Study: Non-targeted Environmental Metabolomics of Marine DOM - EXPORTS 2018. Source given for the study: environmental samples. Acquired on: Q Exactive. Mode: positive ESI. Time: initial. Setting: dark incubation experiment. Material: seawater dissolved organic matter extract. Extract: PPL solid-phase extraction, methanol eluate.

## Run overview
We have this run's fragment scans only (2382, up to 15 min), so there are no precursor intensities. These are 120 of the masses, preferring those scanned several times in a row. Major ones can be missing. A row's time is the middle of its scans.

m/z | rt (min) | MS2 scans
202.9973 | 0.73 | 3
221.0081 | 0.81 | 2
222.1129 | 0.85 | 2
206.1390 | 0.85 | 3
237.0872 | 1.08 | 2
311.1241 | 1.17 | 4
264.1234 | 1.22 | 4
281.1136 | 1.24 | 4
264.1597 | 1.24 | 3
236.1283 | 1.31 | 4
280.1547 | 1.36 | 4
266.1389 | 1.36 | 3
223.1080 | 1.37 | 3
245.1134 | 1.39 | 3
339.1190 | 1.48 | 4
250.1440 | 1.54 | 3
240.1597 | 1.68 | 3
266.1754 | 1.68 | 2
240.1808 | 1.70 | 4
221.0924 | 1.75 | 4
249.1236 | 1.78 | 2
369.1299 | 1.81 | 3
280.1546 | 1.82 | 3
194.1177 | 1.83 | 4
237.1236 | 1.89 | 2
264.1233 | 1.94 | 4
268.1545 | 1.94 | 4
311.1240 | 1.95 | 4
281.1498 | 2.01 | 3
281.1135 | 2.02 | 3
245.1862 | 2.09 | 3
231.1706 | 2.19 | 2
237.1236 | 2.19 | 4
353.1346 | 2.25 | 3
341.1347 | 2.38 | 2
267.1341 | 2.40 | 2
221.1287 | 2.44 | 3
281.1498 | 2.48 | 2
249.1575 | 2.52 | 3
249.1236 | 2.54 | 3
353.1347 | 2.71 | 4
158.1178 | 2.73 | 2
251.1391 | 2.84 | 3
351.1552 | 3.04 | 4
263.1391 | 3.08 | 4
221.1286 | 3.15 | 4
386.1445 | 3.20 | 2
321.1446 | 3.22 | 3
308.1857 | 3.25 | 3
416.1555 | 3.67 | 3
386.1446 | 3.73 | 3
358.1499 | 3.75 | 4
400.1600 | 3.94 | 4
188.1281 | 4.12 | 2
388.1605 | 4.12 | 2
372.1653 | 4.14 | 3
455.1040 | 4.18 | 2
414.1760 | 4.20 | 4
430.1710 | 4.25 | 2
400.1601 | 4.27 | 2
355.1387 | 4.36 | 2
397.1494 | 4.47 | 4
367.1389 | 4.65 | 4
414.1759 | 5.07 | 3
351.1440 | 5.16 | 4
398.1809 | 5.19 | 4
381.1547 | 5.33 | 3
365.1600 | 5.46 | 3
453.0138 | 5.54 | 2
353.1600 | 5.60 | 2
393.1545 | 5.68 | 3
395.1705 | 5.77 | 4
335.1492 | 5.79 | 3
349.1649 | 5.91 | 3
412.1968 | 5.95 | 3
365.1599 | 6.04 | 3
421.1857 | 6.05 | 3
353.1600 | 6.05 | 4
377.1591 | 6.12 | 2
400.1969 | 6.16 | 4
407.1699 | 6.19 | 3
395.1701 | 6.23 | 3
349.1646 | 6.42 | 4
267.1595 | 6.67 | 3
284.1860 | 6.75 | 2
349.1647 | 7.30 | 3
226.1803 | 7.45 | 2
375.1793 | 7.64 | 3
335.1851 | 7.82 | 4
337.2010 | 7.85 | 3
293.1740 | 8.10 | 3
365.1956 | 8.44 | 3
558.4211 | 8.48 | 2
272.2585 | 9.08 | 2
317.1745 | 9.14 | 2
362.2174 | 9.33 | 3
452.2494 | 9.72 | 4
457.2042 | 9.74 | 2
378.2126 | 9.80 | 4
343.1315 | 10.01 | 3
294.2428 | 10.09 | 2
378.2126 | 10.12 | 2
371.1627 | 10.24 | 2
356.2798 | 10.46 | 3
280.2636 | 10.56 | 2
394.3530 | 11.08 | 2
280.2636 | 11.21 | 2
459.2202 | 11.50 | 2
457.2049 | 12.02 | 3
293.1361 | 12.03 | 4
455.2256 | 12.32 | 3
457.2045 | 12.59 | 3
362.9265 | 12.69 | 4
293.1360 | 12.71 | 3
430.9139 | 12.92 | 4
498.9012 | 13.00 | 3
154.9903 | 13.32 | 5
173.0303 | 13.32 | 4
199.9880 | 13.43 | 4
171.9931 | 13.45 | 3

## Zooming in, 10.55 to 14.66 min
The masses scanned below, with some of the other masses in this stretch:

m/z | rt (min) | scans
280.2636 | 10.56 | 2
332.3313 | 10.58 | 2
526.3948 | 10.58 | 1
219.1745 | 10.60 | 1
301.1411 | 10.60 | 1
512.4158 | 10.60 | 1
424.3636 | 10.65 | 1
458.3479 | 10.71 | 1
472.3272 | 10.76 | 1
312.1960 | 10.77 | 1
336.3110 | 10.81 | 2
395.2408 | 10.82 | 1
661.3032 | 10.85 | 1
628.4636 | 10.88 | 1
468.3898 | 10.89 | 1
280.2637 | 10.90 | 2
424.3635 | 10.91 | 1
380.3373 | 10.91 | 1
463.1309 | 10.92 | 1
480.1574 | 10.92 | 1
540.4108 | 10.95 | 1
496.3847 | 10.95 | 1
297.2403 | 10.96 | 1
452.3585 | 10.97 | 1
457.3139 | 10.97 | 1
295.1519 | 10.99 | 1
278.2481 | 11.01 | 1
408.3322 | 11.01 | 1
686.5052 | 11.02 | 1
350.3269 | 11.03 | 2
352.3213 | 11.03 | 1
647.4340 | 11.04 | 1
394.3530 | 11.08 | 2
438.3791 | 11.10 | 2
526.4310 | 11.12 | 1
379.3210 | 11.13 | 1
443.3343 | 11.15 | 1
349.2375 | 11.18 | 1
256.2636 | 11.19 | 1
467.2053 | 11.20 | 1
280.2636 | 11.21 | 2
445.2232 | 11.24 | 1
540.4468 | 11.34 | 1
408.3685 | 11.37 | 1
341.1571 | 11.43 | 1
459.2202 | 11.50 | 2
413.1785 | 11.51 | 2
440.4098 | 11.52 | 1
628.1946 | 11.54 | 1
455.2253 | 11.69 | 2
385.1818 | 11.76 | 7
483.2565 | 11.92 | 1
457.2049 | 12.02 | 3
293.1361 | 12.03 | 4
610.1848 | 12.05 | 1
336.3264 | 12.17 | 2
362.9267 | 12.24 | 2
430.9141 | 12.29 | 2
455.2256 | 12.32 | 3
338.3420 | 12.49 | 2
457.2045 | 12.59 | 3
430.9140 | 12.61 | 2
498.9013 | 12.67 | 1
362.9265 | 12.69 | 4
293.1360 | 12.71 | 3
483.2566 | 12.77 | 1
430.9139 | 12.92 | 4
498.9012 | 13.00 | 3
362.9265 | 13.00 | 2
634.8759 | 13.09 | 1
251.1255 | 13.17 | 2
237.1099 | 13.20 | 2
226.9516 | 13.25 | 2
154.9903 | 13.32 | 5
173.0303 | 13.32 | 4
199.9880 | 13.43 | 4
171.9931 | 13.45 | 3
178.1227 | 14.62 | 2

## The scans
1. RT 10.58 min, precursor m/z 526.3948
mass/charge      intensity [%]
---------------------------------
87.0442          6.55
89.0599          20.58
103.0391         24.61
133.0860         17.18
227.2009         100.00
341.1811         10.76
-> Ion C26H56NO9+, likely [M+NH4]+ of C26H52O9; structure open. (p = 0.92).
Peak assignments: 341.1811 C14H29O9+; 227.2009 C14H27O2+; 133.0860 C6H13O3+; 103.0391 C4H7O3+; 89.0599 C4H9O2+; 87.0442 C4H7O2+
Structure candidates for C26H52O9 [M+NH4]+, most likely first: CCCCCCCCCCCCOC(=O)COCCOCCOCCOCCOCCOCCO (in silico) 0.12; none of these 0.88

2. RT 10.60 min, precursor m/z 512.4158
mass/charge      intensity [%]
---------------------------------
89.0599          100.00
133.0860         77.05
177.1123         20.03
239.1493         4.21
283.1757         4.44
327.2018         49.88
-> Ion C26H58NO8+, likely [M+NH4]+ of C26H54O8; structure open. (p = 0.96).
Peak assignments: 327.2018 C14H31O8+; 283.1757 C12H27O7+; 239.1493 C10H23O6+; 177.1123 C8H17O4+; 133.0860 C6H13O3+; 89.0599 C4H9O2+

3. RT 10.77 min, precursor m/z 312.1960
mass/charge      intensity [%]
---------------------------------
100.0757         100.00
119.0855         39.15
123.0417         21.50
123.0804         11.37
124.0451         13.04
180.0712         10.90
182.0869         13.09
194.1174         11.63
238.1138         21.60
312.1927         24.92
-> Ion C20H26NO2+, likely [M+H]+ of C20H25NO2; structure open. (p = 0.85).
Peak assignments: 312.1927 C20H26NO2+ (precursor); 194.1174 C11H16NO2+; 119.0855 C9H11+; 100.0757 C5H10NO+

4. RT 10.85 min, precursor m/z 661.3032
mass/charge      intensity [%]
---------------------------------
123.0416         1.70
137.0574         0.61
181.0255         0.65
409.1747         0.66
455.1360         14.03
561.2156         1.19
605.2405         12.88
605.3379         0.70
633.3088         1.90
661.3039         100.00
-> Neutral losses: CO to 633.3088, C4H8 to 605.2405. No formula scored well. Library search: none.

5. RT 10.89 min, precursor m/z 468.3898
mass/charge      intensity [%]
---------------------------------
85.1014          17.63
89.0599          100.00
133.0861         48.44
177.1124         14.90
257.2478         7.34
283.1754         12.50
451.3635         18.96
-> Ion C24H54NO7+, likely [M+NH4]+ of C24H50O7; structure open. (p = 0.82). Likely class: Organooxygen compounds.
Peak assignments: 451.3635 C24H51O7+ (loss of NH3); 283.1754 C12H27O7+; 257.2478 C16H33O2+; 85.1014 C6H13+
Structure candidates for C24H50O7 [M+NH4]+, most likely first: Hexaethylene glycol monododecyl ether, CCCCCCCCCCCCOCCOCCOCCOCCOCCOCCO 0.38; CCCCCCCCCCC(C)OCCOCCOCCOCCOCCOCCO (in silico) 0.05; none of these 0.57

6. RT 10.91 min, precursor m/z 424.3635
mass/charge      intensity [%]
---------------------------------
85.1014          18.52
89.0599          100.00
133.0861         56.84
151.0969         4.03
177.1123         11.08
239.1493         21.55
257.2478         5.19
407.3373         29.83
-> Likely Laureth-5, CCCCCCCCCCCCOCCOCCOCCOCCOCCO or a close isomer (C22H46O6, [M+NH4]+). (p = 0.82). Likely class: Organooxygen compounds.
Peak assignments: 407.3373 C22H47O6+ (loss of NH3); 239.1493 C10H23O6+; 151.0969 C6H15O4+; 85.1014 C6H13+

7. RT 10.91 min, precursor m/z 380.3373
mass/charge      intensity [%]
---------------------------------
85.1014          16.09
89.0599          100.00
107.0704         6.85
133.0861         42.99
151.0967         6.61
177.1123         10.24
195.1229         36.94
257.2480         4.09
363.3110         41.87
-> Likely 3,6,9,12-Tetraoxatetracosan-1-ol, CCCCCCCCCCCCOCCOCCOCCOCCO or a close isomer (C20H42O5, [M+NH4]+). (p = 0.83).
Peak assignments: 363.3110 C20H43O5+ (loss of NH3); 195.1229 C8H19O5+; 151.0967 C6H15O4+; 107.0704 C4H11O3+; 85.1014 C6H13+

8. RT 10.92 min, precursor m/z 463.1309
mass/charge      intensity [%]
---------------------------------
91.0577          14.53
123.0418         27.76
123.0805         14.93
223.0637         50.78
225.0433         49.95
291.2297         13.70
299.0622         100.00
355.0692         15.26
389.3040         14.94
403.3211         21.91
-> Reads as siloxane background ion. (p = 0.75)

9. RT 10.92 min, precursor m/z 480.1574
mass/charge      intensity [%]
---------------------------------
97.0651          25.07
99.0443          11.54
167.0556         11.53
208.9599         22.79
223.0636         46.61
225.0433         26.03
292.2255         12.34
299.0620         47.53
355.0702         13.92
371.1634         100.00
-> Reads as siloxane background ion. (p = 0.66)

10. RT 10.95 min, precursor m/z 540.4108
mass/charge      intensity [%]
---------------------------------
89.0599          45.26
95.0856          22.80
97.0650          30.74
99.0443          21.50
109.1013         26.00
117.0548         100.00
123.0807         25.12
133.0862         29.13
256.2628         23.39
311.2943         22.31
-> The ion is C27H58NO9+. (p = 0.92). Likely class: Carboxylic acids and derivatives. This scan alone may not settle the call.
Peak assignments: 256.2628 C16H34NO+; 133.0862 C6H13O3+; 117.0548 C5H9O3+; 109.1013 C8H13+; 99.0443 C5H7O2+; 97.0650 C6H9O+; 95.0856 C7H11+; 89.0599 C4H9O2+

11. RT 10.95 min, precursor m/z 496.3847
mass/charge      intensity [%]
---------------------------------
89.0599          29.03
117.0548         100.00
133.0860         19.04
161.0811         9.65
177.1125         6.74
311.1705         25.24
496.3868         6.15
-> Likely CCCCCCCCCCCCOCCOCCOCCOCCOCCOCC(=O)OC or a close isomer (C25H50O8, [M+NH4]+). (p = 0.73).
Peak assignments: 496.3868 C25H54NO8+ (precursor); 311.1705 C13H27O8+; 177.1125 C8H17O4+; 161.0811 C7H13O4+; 133.0860 C6H13O3+; 117.0548 C5H9O3+; 89.0599 C4H9O2+

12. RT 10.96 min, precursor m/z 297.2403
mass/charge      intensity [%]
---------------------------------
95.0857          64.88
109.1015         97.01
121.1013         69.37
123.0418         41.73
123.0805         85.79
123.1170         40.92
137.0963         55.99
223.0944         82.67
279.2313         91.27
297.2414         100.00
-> Low-mass fragments fit 95.0857 C7H11+. No formula scored well. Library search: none.

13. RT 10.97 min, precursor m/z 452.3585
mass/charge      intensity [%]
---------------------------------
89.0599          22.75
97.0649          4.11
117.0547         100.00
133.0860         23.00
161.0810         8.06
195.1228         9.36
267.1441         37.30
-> Ion C23H50NO7+, likely [M+NH4]+ of C23H46O7; structure open. (p = 0.95). Likely class: Carboxylic acids and derivatives.
Peak assignments: 267.1441 C11H23O7+; 195.1228 C8H19O5+; 161.0810 C7H13O4+; 133.0860 C6H13O3+; 117.0547 C5H9O3+; 97.0649 C6H9O+; 89.0599 C4H9O2+
Structure candidates for C23H46O7 [M+NH4]+, most likely first: CCCCCCCCCCCCOCCOCCOCCOCCOCC(=O)OC 0.18; none of these 0.82

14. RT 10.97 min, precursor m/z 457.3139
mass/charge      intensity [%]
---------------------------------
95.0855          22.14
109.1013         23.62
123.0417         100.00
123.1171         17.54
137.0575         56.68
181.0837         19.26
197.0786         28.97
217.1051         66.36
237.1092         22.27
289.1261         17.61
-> Elutes with scan 13, and together they fit one molecule, C23H46O7, as [M+NH4]+ there and [M+Na]+ here. From this scan alone: Low-mass fragments fit 123.1171 C9H15+, 109.1013 C8H13+, 95.0855 C7H11+. Ranked ion formulas (unconfirmed): C23H46NaO7+ 0.17. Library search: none.

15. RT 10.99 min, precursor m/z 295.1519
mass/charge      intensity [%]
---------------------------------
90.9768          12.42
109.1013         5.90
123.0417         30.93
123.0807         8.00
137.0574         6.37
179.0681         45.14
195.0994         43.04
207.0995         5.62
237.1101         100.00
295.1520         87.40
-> Ion formula probably C14H24NaO5+. (p = 0.58).
Peak assignments: 295.1520 C14H24NaO5+ (precursor); 237.1101 C11H18NaO4+ (loss of C3H6O); 207.0995 C10H16NaO3+ (loss of C4H8O2); 195.0994 C9H16NaO3+; 179.0681 C8H12NaO3+; 137.0574 C6H10NaO2+; 123.0417 C5H8NaO2+; 109.1013 C8H13+

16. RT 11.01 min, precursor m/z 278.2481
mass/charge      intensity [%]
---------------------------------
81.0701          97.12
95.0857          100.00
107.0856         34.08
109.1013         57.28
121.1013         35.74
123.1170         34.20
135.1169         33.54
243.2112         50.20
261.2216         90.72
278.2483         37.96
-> Likely the lipid FA 18:3 amide (C18H31NO, [M+H]+). (p = 0.76).
Peak assignments: 278.2483 C18H32NO+ (precursor); 261.2216 C18H29O+ (loss of NH3); 243.2112 C18H27+ (loss of H2O + NH3); 135.1169 C10H15+; 123.1170 C9H15+; 121.1013 C9H13+; 109.1013 C8H13+; 107.0856 C8H11+; 95.0857 C7H11+; 81.0701 C6H9+

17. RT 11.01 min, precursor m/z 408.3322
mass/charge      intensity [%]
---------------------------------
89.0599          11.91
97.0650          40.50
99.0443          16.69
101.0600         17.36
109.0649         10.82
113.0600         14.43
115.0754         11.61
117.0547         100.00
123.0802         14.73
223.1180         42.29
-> Ion formula probably C21H46NO6+. This spectrum alone may not be enough to confirm it. (p = 0.71).
Peak assignments: 223.1180 C9H19O6+; 117.0547 C5H9O3+; 115.0754 C6H11O2+; 113.0600 C6H9O2+; 109.0649 C7H9O+; 101.0600 C5H9O2+; 99.0443 C5H7O2+; 97.0650 C6H9O+
Structure candidates for C21H42O6 [M+NH4]+, most likely first: 2-[2-[2-(2-dodecoxyethoxy)ethoxy]ethoxy]ethyl formate, CCCCCCCCCCCCOCCOCCOCCOCCOC=O 0.35; none of these 0.65

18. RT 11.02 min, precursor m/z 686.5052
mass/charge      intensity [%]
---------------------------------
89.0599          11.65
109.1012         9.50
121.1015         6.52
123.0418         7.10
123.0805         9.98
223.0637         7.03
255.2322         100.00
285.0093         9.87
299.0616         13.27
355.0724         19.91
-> Ion C34H72NO12+, likely [M+NH4]+ of C34H68O12; structure open. (p = 0.86).
Peak assignments: 299.0616 C9H15O11+; 255.2322 C16H31O2+; 121.1015 C9H13+; 109.1012 C8H13+; 89.0599 C4H9O2+
Structure candidates for C34H68O12 [M+NH4]+, most likely first: CCCCCCCCCCCCCC(=O)OCCOCCOCCOCCOCCOCCOCCOCCOCCOCCO 0.50; none of these 0.50

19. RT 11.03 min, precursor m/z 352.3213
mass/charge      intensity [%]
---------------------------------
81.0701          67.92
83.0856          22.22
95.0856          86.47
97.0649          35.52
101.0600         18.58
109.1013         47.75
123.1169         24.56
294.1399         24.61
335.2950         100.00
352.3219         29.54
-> A weak lead: FA 22:3, C22H38O2, [M+NH4]+. (p = 0.52).
Peak assignments: 352.3219 C22H42NO2+ (precursor); 335.2950 C22H39O2+ (loss of NH3); 123.1169 C9H15+; 109.1013 C8H13+; 101.0600 C5H9O2+; 97.0649 C6H9O+; 95.0856 C7H11+; 83.0856 C6H11+; 81.0701 C6H9+

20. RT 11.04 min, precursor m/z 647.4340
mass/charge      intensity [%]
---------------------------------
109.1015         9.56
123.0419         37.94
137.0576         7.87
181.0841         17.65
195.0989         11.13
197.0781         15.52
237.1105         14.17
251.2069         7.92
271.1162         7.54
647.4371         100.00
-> Ion C32H64NaO11+, likely [M+Na]+ of C32H64O11; structure open. Another ion of the same compound would help confirm this. (p = 0.79).
Peak assignments: 647.4371 C32H64NaO11+ (precursor); 271.1162 C11H20NaO6+; 197.0781 C8H14NaO4+; 195.0989 C9H16NaO3+; 181.0841 C8H14NaO3+; 137.0576 C6H10NaO2+; 123.0419 C5H8NaO2+; 109.1015 C8H13+

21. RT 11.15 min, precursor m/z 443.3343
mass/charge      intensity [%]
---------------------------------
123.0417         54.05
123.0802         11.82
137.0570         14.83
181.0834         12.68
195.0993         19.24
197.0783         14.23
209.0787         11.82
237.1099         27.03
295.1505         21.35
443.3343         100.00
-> Ion C23H48NaO6+, likely [M+Na]+ of C23H48O6; structure open. (p = 0.91) Likely class: Organooxygen compounds. Another ion of the same compound would help confirm this.

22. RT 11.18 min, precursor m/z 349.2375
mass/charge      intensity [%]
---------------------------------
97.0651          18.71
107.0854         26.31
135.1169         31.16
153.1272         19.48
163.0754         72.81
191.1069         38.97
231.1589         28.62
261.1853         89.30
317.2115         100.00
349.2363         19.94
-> Ion C21H33O4+, likely [M+H]+ of C21H32O4; structure open. (p = 0.89).
Peak assignments: 349.2363 C21H33O4+ (precursor); 317.2115 C20H29O3+ (loss of CH4O); 261.1853 C17H25O2+ (loss of C4H8O2); 231.1589 C12H23O4+; 191.1069 C12H15O2+; 163.0754 C10H11O2+; 153.1272 C10H17O+; 135.1169 C10H15+; 107.0854 C8H11+; 97.0651 C6H9O+

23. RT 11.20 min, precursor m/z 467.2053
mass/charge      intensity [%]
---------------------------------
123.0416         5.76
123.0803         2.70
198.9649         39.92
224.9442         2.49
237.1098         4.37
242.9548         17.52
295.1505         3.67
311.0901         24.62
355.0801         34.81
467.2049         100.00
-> No formula scored well. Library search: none.

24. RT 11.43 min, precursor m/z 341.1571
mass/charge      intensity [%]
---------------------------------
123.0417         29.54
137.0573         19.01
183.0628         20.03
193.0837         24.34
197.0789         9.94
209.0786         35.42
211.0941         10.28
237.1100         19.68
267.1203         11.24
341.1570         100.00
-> The ion is C15H26NaO7+. Another ion of the same compound would help confirm this. (p = 0.94).
Peak assignments: 341.1570 C15H26NaO7+ (precursor); 267.1203 C12H20NaO5+ (loss of C3H6O2); 237.1100 C11H18NaO4+; 211.0941 C9H16NaO4+; 209.0786 C9H14NaO4+; 197.0789 C8H14NaO4+; 193.0837 C9H14NaO3+; 183.0628 C7H12NaO4+; 137.0573 C6H10NaO2+; 123.0417 C5H8NaO2+

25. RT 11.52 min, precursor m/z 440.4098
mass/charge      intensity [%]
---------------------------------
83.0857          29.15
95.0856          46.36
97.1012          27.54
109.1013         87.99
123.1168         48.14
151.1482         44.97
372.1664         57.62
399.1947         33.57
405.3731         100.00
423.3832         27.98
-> Ion C27H54NO3+, likely [M+NH4]+ of C27H50O3; structure open. (p = 0.90).
Peak assignments: 423.3832 C27H51O3+ (loss of NH3); 405.3731 C27H49O2+ (loss of H2O + NH3); 151.1482 C11H19+; 123.1168 C9H15+; 109.1013 C8H13+; 97.1012 C7H13+; 95.0856 C7H11+; 83.0857 C6H11+

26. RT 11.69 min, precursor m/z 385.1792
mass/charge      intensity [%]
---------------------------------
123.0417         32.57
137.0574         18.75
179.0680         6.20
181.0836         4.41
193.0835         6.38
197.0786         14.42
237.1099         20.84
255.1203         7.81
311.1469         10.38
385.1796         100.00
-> No formula scored well. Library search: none.

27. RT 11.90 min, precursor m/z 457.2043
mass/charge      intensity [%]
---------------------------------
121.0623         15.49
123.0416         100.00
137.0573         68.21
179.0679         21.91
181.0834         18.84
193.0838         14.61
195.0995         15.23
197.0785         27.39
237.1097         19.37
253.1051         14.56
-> Ion C20H34NaO10+, likely [M+Na]+ of C20H34O10; structure open. (p = 0.86).
Peak assignments: 253.1051 C11H18NaO5+; 237.1097 C11H18NaO4+; 197.0785 C8H14NaO4+; 195.0995 C9H16NaO3+; 193.0838 C9H14NaO3+; 181.0834 C8H14NaO3+; 179.0679 C8H12NaO3+; 137.0573 C6H10NaO2+; 123.0416 C5H8NaO2+; 121.0623 C6H10NaO+

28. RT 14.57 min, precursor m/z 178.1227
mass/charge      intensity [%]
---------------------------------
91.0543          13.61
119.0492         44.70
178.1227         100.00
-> [M]+ of C11H16NO; best candidate, uncertain: trimethyl(phenacyl)azanium, C[N+](C)(C)CC(=O)c1ccccc1. (p = 0.50).
Peak assignments: 178.1227 C11H16NO+ (precursor); 119.0492 C8H7O+ (loss of C3H9N); 91.0543 C7H7+ (loss of C4H9NO)
Structure candidates for C11H16NO [M]+, most likely first: trimethyl(phenacyl)azanium, C[N+](C)(C)CC(=O)c1ccccc1 0.50; none of these 0.50

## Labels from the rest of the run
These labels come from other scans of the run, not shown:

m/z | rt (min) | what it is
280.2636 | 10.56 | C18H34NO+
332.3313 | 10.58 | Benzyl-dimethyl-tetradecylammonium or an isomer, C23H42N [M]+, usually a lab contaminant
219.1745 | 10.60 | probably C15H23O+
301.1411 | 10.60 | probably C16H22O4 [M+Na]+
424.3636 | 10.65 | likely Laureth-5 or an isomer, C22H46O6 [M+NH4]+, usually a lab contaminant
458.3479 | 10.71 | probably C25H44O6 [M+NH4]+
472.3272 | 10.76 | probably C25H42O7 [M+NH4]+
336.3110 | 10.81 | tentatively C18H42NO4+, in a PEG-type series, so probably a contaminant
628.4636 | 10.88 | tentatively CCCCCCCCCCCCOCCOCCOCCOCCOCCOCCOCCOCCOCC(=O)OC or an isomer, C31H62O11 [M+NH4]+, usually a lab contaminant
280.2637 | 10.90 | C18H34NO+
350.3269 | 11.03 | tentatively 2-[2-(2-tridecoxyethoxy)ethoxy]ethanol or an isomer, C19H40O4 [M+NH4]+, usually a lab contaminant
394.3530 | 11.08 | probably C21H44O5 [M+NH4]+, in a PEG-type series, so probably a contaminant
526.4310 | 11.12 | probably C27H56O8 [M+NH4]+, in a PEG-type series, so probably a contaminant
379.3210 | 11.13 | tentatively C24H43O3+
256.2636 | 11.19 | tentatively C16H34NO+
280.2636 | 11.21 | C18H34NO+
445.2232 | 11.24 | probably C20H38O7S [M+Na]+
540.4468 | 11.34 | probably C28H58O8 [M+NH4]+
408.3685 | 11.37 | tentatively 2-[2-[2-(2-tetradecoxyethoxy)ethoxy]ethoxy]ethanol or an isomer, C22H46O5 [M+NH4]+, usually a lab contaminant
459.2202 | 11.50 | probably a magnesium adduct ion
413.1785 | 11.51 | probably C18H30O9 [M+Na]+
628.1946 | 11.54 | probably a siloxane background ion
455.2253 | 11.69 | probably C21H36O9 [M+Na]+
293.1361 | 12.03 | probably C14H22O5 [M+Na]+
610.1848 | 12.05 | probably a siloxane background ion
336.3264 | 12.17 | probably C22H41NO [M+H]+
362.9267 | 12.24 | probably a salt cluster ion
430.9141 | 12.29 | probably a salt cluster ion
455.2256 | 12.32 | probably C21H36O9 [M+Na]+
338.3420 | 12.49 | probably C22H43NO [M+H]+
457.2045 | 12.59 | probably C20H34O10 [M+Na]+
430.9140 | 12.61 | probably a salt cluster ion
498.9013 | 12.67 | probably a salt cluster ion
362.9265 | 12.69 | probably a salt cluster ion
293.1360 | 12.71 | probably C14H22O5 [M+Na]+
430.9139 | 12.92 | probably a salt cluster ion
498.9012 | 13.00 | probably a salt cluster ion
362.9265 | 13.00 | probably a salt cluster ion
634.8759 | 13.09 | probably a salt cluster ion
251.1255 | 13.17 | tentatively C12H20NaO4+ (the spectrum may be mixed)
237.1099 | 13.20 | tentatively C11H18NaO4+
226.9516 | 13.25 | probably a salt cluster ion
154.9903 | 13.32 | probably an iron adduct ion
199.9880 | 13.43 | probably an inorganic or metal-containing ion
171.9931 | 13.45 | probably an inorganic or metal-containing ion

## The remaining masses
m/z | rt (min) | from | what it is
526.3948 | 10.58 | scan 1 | probably C26H52O9 [M+NH4]+
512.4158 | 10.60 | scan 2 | probably C26H54O8 [M+NH4]+, in a PEG-type series, so probably a contaminant
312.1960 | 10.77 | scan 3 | probably C20H25NO2 [M+H]+
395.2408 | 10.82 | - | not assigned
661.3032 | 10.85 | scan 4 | not assigned
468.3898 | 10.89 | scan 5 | probably C24H50O7 [M+NH4]+, in a PEG-type series, so probably a contaminant
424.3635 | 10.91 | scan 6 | likely Laureth-5 or an isomer, C22H46O6 [M+NH4]+, usually a lab contaminant
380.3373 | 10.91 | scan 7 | likely 3,6,9,12-Tetraoxatetracosan-1-ol or an isomer, C20H42O5 [M+NH4]+, usually a lab contaminant
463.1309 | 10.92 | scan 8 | probably a siloxane background ion
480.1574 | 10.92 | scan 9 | probably a siloxane background ion
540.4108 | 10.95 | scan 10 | probably C27H58NO9+
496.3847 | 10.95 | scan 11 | likely CCCCCCCCCCCCOCCOCCOCCOCCOCCOCC(=O)OC or an isomer, C25H50O8 [M+NH4]+, usually a lab contaminant
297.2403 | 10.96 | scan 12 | not assigned
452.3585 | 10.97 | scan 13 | probably C23H46O7 [M+NH4]+
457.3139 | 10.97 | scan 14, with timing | probably [M+Na]+ of the molecule that gives 452.3585 (C23H46O7)
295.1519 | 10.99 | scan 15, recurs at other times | tentatively C14H24NaO5+ (perhaps background, or a peak's tail)
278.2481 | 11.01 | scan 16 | likely FA 18:3 amide, C18H31NO [M+H]+
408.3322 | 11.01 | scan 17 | tentatively C21H46NO6+
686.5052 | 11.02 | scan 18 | probably C34H68O12 [M+NH4]+
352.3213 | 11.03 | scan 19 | tentatively FA 22:3, C22H38O2 [M+NH4]+
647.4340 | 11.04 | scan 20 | probably C32H64O11 [M+Na]+
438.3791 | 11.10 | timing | probably [M+NH4]+ of the molecule that gives 443.3343 (C23H48O6)
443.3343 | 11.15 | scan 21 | probably C23H48O6 [M+Na]+
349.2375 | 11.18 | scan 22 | probably C21H32O4 [M+H]+
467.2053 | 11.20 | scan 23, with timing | probably [M+2Na-H]+ of the molecule that gives 445.2232 (C20H38O7S)
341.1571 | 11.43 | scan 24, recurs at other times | probably C15H26NaO7+ (perhaps background, or a peak's tail)
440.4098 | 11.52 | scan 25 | probably C27H50O3 [M+NH4]+
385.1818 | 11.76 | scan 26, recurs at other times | not assigned (perhaps background, or a peak's tail)
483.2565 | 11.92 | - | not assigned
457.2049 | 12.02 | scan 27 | probably C20H34O10 [M+Na]+
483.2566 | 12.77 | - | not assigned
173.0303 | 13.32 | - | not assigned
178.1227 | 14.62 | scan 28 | tentatively trimethyl(phenacyl)azanium, C11H16NO [M]+

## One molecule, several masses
- At 10.97 min, 2 masses probably come from one molecule, C23H46O7: 452.3585 [M+NH4]+ and 457.3139 [M+Na]+.
- At 11.15 min, 2 masses probably come from one molecule, C23H48O6: 443.3343 [M+Na]+ and 438.3791 [M+NH4]+.
- At 11.24 min, 2 masses probably come from one molecule, C20H38O7S: 445.2232 [M+Na]+ and 467.2053 [M+2Na-H]+.